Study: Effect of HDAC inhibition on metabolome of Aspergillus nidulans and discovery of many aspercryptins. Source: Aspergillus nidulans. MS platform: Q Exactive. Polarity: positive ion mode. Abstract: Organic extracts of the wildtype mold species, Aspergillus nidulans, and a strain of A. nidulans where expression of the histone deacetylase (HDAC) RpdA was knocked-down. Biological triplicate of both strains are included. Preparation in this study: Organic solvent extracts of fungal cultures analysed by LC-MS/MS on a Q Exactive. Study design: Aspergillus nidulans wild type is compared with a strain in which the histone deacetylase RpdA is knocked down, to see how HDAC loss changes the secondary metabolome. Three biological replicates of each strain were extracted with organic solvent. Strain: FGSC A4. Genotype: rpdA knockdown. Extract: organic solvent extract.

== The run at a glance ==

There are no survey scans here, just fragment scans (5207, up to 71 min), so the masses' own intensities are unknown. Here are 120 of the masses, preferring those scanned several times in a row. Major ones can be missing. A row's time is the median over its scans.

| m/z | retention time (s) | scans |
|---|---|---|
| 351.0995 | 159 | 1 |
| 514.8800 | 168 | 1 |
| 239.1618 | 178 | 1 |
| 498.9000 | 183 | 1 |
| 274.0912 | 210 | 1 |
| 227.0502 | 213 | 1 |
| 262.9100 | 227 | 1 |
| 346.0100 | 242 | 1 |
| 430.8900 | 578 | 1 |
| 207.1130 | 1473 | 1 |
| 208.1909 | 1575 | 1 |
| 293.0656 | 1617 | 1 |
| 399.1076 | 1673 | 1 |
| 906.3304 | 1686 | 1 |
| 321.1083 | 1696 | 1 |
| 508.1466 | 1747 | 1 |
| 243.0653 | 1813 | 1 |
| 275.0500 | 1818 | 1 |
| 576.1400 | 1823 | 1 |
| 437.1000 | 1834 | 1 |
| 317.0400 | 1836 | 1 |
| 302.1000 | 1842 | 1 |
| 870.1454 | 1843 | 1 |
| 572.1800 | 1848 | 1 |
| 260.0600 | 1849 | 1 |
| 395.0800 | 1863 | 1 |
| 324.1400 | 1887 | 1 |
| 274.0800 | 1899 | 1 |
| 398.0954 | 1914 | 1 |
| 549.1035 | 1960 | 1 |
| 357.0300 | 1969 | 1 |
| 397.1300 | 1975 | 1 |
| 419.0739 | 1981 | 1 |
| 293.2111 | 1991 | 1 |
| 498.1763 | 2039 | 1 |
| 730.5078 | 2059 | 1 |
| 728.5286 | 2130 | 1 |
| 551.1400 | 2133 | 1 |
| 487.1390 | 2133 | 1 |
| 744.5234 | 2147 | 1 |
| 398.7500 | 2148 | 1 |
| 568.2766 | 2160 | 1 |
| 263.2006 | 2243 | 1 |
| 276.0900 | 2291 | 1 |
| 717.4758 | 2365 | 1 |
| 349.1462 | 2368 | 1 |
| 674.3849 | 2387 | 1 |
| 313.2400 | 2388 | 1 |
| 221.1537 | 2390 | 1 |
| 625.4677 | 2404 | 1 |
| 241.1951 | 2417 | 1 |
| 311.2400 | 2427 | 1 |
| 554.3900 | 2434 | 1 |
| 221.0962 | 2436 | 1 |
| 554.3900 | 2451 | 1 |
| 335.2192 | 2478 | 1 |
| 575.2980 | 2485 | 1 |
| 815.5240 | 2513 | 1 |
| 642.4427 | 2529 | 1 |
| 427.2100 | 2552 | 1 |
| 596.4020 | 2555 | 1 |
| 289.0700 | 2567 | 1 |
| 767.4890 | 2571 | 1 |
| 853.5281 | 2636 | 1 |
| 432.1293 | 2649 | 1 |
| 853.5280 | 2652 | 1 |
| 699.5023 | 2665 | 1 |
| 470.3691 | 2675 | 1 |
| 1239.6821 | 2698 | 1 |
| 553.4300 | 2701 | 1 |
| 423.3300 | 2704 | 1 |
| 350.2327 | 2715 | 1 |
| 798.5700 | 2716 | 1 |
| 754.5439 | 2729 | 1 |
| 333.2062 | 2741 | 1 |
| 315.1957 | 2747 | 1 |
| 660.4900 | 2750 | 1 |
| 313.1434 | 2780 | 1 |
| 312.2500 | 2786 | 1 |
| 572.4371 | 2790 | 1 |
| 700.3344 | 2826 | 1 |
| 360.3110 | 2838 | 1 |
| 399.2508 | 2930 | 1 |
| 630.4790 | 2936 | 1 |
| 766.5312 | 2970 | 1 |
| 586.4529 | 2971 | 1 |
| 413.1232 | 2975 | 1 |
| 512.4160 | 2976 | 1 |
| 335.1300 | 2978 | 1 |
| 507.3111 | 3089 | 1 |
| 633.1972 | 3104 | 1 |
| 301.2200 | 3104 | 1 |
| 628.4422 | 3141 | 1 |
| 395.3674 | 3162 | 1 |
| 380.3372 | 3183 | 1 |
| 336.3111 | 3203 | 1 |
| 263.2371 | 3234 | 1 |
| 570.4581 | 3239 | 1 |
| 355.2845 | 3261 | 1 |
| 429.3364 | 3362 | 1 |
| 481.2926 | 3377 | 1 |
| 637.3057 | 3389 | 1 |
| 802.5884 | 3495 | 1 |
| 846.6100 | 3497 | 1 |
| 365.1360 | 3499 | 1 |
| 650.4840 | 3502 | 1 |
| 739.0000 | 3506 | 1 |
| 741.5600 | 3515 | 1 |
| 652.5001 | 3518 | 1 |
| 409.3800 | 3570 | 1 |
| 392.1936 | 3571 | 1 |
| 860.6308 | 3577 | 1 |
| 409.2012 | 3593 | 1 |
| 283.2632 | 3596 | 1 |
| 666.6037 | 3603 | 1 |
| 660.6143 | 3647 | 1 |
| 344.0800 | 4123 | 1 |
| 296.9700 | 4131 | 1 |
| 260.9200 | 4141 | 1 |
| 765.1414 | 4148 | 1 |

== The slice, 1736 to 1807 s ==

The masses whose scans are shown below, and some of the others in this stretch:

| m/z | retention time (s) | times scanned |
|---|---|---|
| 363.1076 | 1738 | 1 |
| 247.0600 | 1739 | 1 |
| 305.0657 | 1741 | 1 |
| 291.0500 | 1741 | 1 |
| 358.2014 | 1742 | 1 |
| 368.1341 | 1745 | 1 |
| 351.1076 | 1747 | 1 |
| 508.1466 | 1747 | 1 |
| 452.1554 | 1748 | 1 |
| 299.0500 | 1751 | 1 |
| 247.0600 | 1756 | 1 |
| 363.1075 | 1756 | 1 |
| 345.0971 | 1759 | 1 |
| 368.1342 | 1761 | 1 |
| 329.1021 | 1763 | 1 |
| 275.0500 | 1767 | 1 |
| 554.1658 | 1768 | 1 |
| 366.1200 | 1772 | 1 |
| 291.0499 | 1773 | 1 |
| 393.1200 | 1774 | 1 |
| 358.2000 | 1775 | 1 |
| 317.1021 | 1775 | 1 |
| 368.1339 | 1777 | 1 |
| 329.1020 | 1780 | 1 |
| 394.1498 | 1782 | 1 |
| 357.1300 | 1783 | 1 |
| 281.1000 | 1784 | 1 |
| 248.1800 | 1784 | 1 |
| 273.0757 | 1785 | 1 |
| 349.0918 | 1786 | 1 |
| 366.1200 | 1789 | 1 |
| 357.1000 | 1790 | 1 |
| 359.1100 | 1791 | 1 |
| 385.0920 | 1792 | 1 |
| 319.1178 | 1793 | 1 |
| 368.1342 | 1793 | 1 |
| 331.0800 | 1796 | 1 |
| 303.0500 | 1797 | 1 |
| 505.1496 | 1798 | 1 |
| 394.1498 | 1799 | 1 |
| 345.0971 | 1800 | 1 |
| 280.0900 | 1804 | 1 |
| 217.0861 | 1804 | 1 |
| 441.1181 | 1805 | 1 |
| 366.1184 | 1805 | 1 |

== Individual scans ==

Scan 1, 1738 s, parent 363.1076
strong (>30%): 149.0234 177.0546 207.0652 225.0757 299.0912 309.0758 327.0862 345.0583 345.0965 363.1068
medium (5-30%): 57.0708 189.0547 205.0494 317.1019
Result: Fragment formulas: 345.0965 C18H17O7+, 299.0912 C17H15O5+, 177.0546 C10H9O3+. Likely formula C18H18O8 ([M+H]+, ion C18H19O8+).

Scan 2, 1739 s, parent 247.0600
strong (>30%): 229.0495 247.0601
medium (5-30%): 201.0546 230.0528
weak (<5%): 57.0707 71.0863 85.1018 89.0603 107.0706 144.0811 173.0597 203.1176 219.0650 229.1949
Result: Ion formula C13H11O5+; adduct and structure open.

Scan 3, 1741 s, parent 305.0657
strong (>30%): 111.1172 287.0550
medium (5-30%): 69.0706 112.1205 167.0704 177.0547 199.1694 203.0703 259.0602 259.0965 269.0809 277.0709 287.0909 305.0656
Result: Assigned ions: 287.0550 C15H11O6+, 277.0709 C14H13O6+, 259.0602 C14H11O5+, 203.0703 C12H11O3+, 177.0547 C10H9O3+. Likely formula C15H12O7 ([M+H]+, ion C15H13O7+).

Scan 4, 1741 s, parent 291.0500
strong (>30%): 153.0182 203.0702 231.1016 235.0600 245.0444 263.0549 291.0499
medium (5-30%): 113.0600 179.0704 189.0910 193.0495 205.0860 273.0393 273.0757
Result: Ion formula C14H11O7+; adduct and structure open.

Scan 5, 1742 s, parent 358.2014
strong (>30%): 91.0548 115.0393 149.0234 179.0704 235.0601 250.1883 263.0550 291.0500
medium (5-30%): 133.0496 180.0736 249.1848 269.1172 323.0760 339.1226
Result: Likely formula C21H24O4 ([M+NH4]+, ion C21H28NO4+).

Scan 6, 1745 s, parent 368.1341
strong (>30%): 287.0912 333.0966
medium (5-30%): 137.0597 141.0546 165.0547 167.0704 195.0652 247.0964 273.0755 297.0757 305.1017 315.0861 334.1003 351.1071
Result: Likely formula C17H18O8 ([M+NH4]+, ion C17H22NO8+).

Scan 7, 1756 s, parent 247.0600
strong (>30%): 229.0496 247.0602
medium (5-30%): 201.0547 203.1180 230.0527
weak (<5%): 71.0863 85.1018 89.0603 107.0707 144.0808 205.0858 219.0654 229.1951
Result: Assigned product ions: 229.0496 C13H9O4+, 201.0547 C12H9O3+. Likely formula C13H10O5 ([M+H]+, ion C13H11O5+).

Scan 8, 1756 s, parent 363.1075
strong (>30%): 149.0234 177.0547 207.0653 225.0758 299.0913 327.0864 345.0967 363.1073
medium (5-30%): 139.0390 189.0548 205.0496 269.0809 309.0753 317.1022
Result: Likely formula C18H18O8 ([M+H]+, ion C18H19O8+).

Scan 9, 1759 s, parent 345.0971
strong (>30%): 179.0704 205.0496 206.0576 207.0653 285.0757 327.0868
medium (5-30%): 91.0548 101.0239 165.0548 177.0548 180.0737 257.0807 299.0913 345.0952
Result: Appears at about the same time as scan 8, and the two masses fit one molecule, C18H18O8, as [M+H]+ there and [M+H-H2O]+ here. So this ion is probably C18H17O7+.

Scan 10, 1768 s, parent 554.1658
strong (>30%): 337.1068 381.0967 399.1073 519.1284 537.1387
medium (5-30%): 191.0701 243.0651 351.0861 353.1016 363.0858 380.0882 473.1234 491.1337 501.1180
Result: Peaks explained: 537.1387 C28H25O11+, 519.1284 C28H23O10+, 399.1073 C21H19O8+, 381.0967 C21H17O7+, 353.1016 C20H17O6+, 337.1068 C20H17O5+. Likely formula C28H24O11 ([M+NH4]+, ion C28H28NO11+).

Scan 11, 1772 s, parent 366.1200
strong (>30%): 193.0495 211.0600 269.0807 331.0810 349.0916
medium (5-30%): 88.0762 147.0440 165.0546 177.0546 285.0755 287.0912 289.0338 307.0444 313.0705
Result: Formula candidates: C17H20NO8+, score 0.53. Under C17H20NO8+: assigned product ions: 349.0916 C17H17O8+, 331.0810 C17H15O7+, 211.0600 C10H11O5+, 193.0495 C10H9O4+. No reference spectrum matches.

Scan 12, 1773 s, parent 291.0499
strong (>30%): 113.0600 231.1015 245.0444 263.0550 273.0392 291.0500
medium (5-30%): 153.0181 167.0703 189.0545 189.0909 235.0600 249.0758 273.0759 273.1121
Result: Precursor loses H2O to 273.0392, CO to 263.0550, CH2O2 to 245.0444. Likely formula C14H10O7 ([M+H]+, ion C14H11O7+).

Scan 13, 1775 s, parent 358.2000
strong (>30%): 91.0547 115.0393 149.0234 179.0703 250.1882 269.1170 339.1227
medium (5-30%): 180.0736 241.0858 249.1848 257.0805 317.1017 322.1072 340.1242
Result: Likely formula C21H24O4 ([M+NH4]+, ion C21H28NO4+).

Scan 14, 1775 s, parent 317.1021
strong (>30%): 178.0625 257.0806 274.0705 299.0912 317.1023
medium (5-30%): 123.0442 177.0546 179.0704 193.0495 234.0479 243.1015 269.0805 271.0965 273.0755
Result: Precursor loses H2O to 299.0912, CH2O2 to 271.0965, C2H4O2 to 257.0806, C2H2O3 to 243.1015. Likely formula C17H16O6 ([M+H]+, ion C17H17O6+).

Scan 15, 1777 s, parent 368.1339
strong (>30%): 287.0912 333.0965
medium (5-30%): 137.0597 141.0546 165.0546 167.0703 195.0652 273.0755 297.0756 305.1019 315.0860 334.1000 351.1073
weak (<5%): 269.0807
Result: Assigned ions: 333.0965 C17H17O7+, 287.0912 C16H15O5+. Likely formula C17H18O8 ([M+NH4]+, ion C17H22NO8+).

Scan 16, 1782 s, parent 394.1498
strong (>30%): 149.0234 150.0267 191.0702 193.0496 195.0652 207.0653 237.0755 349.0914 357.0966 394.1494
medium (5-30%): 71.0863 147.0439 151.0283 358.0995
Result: Likely formula C19H20O8 ([M+NH4]+, ion C19H24NO8+).

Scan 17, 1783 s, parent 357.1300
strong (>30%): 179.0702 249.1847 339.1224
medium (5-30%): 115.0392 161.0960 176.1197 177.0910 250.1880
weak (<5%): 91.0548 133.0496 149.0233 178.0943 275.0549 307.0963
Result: The ion at 179.0702 would be the monomer if this is a proton-bound dimer. Small ions: 115.0392 C5H7O3+. Formula candidates: C16H25N2O3S2+, score 0.15. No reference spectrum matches.

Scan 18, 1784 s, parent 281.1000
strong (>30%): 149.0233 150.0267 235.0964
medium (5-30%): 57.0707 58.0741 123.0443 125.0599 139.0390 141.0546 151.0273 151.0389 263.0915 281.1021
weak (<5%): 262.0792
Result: Ion formula C12H18NaO6+; adduct and structure open. Another ion of the same compound would help confirm this.

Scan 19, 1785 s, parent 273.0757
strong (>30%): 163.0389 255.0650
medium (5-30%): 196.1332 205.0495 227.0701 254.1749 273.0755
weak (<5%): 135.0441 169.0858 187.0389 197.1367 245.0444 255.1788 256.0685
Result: Likely formula C15H12O5 ([M+H]+, ion C15H13O5+). Likely class: Benzofurans.
Structure candidates for C15H12O5 [M+H]+, most likely first:
- Isopestacin, Cc1cc(O)c2c(c1)C(c1c(O)cccc1O)OC2=O (0.19)
- Cc1cc(O)c2c(c1)C(=O)OC2c1c(O)cccc1O (0.15)
- 1,6,10-trihydroxy-8-methyl-6H-benzo[c][1]benzoxepin-11-one, Cc1cc(O)c2c(c1)C(O)Oc1cccc(O)c1C2=O (0.05)
- 2,3-bis(furan-2-ylmethylidene)-4-oxopentanoic acid, CC(=O)C(=Cc1ccco1)C(=Cc1ccco1)C(=O)O (0.03)
- not listed (0.58)

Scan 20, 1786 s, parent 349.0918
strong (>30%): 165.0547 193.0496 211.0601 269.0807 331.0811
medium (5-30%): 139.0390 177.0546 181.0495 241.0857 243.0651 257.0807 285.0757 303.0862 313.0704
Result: Ion formula C17H17O8+; adduct and structure open.

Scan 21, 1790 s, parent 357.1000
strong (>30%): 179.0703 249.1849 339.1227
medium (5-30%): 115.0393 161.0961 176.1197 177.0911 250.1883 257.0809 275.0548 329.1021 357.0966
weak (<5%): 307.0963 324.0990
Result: Reads as metal adduct ion.

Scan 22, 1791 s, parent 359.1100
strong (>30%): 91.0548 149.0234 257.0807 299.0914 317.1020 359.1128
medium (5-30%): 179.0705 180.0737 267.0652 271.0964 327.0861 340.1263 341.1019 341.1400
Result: Small ions: 91.0548 C7H7+. Formula candidates: C17H20NaO7+, score 0.56. If right, neutral C17H20O7, [M+Na]+. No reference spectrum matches.

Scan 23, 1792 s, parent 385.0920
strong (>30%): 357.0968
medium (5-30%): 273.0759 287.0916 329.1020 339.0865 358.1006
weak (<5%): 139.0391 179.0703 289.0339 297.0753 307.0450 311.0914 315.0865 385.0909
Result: Ion formula C20H17O8+; adduct and structure open.

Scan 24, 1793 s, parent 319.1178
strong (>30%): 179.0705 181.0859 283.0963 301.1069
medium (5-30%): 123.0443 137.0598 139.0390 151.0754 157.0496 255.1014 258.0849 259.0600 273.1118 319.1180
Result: Likely formula C17H18O6 ([M+H]+, ion C17H19O6+).
Structure candidates for C17H18O6 [M+H]+, most likely first:
- Versispiroketal A, CC1=CC(=O)C2(O)CC(C)(O)C1C21Oc2cc(C)cc(O)c2O1 (0.41)
- not listed (0.59)

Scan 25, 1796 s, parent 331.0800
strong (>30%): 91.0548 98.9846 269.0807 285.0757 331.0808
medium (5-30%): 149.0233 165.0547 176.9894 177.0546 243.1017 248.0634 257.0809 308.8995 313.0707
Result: Precursor loses H2O to 313.0707, CH2O2 to 285.0757, C2H2O3 to 257.0809. Small ions: 91.0548 C7H7+. Formula candidates: C11H16N4O6P+, score 0.11. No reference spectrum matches.

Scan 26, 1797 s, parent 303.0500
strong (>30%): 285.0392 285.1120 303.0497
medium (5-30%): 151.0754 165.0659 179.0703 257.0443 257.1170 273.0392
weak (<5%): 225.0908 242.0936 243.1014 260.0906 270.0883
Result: Precursor loses H2O to 285.0392, CH2O to 273.0392, CH2O2 to 257.0443. Ion formula C15H11O7+; adduct and structure open.

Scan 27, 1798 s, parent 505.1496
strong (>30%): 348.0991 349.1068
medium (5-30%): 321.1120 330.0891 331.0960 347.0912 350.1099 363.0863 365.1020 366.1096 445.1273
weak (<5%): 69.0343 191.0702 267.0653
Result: Likely formula C28H24O9 ([M+H]+, ion C28H25O9+).

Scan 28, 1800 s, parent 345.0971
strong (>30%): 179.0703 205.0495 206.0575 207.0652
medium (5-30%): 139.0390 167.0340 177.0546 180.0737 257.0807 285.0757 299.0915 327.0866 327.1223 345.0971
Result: Likely formula C18H16O7 ([M+H]+, ion C18H17O7+).

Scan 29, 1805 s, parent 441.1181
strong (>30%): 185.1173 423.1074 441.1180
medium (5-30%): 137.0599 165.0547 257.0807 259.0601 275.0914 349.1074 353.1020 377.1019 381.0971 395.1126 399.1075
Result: Assigned product ions: 423.1074 C23H19O8+, 259.0601 C14H11O5+, 165.0547 C9H9O3+. Likely formula C23H20O9 ([M+H]+, ion C23H21O9+).

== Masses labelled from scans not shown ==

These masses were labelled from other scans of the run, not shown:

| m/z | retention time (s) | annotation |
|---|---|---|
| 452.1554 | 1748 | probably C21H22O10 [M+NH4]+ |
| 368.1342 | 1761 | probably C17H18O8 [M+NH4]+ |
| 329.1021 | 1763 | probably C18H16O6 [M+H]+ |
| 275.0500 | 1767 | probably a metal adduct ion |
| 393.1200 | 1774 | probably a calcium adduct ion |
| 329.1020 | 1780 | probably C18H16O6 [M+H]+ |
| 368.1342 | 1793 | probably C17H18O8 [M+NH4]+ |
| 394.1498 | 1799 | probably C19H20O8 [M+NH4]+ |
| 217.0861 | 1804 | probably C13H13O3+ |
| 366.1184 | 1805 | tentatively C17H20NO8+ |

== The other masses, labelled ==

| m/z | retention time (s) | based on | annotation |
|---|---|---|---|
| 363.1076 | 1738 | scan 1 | probably C18H18O8 [M+H]+ |
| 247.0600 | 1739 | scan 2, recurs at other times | C13H11O5+ (perhaps background, or a peak's tail) |
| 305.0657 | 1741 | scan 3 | probably C15H12O7 [M+H]+ |
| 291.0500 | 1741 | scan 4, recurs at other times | C14H11O7+ (perhaps background, or a peak's tail) |
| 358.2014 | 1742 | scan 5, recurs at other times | probably C21H24O4 [M+NH4]+ (perhaps background, or a peak's tail) |
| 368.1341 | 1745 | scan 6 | probably C17H18O8 [M+NH4]+ |
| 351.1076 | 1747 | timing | probably [M+H]+ of the molecule that gives 368.1341 (C17H18O8) |
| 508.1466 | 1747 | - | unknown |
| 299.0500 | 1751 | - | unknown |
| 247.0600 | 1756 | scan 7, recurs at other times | probably C13H10O5 [M+H]+ (perhaps background, or a peak's tail) |
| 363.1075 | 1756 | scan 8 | probably C18H18O8 [M+H]+ |
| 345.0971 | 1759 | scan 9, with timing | probably [M+H-H2O]+ of the molecule that gives 363.1075 (C18H18O8) |
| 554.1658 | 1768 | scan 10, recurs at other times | probably C28H24O11 [M+NH4]+ (perhaps background, or a peak's tail) |
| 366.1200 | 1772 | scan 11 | unknown |
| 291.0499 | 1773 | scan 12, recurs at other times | probably C14H10O7 [M+H]+ (perhaps background, or a peak's tail) |
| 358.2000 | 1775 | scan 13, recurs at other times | probably C21H24O4 [M+NH4]+ (perhaps background, or a peak's tail) |
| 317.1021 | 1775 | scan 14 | probably C17H16O6 [M+H]+ |
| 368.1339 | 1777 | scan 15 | probably C17H18O8 [M+NH4]+ |
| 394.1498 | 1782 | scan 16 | probably C19H20O8 [M+NH4]+ |
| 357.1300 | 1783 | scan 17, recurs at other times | unknown (perhaps background, or a peak's tail) |
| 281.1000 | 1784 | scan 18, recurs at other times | probably C12H18NaO6+ (perhaps background, or a peak's tail) |
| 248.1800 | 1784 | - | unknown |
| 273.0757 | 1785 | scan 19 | probably C15H12O5 [M+H]+ |
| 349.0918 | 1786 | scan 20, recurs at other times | C17H17O8+ (perhaps background, or a peak's tail) |
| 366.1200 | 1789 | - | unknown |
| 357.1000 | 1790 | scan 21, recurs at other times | probably a metal adduct ion (perhaps background, or a peak's tail) |
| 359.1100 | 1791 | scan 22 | unknown |
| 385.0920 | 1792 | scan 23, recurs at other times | C20H17O8+ (perhaps background, or a peak's tail) |
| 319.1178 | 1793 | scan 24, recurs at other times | probably C17H18O6 [M+H]+ (perhaps background, or a peak's tail) |
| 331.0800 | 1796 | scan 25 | unknown |
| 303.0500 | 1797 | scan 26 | probably C15H11O7+ |
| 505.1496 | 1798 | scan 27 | probably C28H24O9 [M+H]+ |
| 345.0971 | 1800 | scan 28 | probably C18H16O7 [M+H]+ |
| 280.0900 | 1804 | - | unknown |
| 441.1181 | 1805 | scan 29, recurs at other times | probably C23H20O9 [M+H]+ (perhaps background, or a peak's tail) |

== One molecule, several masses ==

- At 1745 s, 2 masses probably come from one molecule, C17H18O8: 368.1341 [M+NH4]+ and 351.1076 [M+H]+.
- At 1756 s, 2 masses probably come from one molecule, C18H18O8: 363.1075 [M+H]+ and 345.0971 [M+H-H2O]+.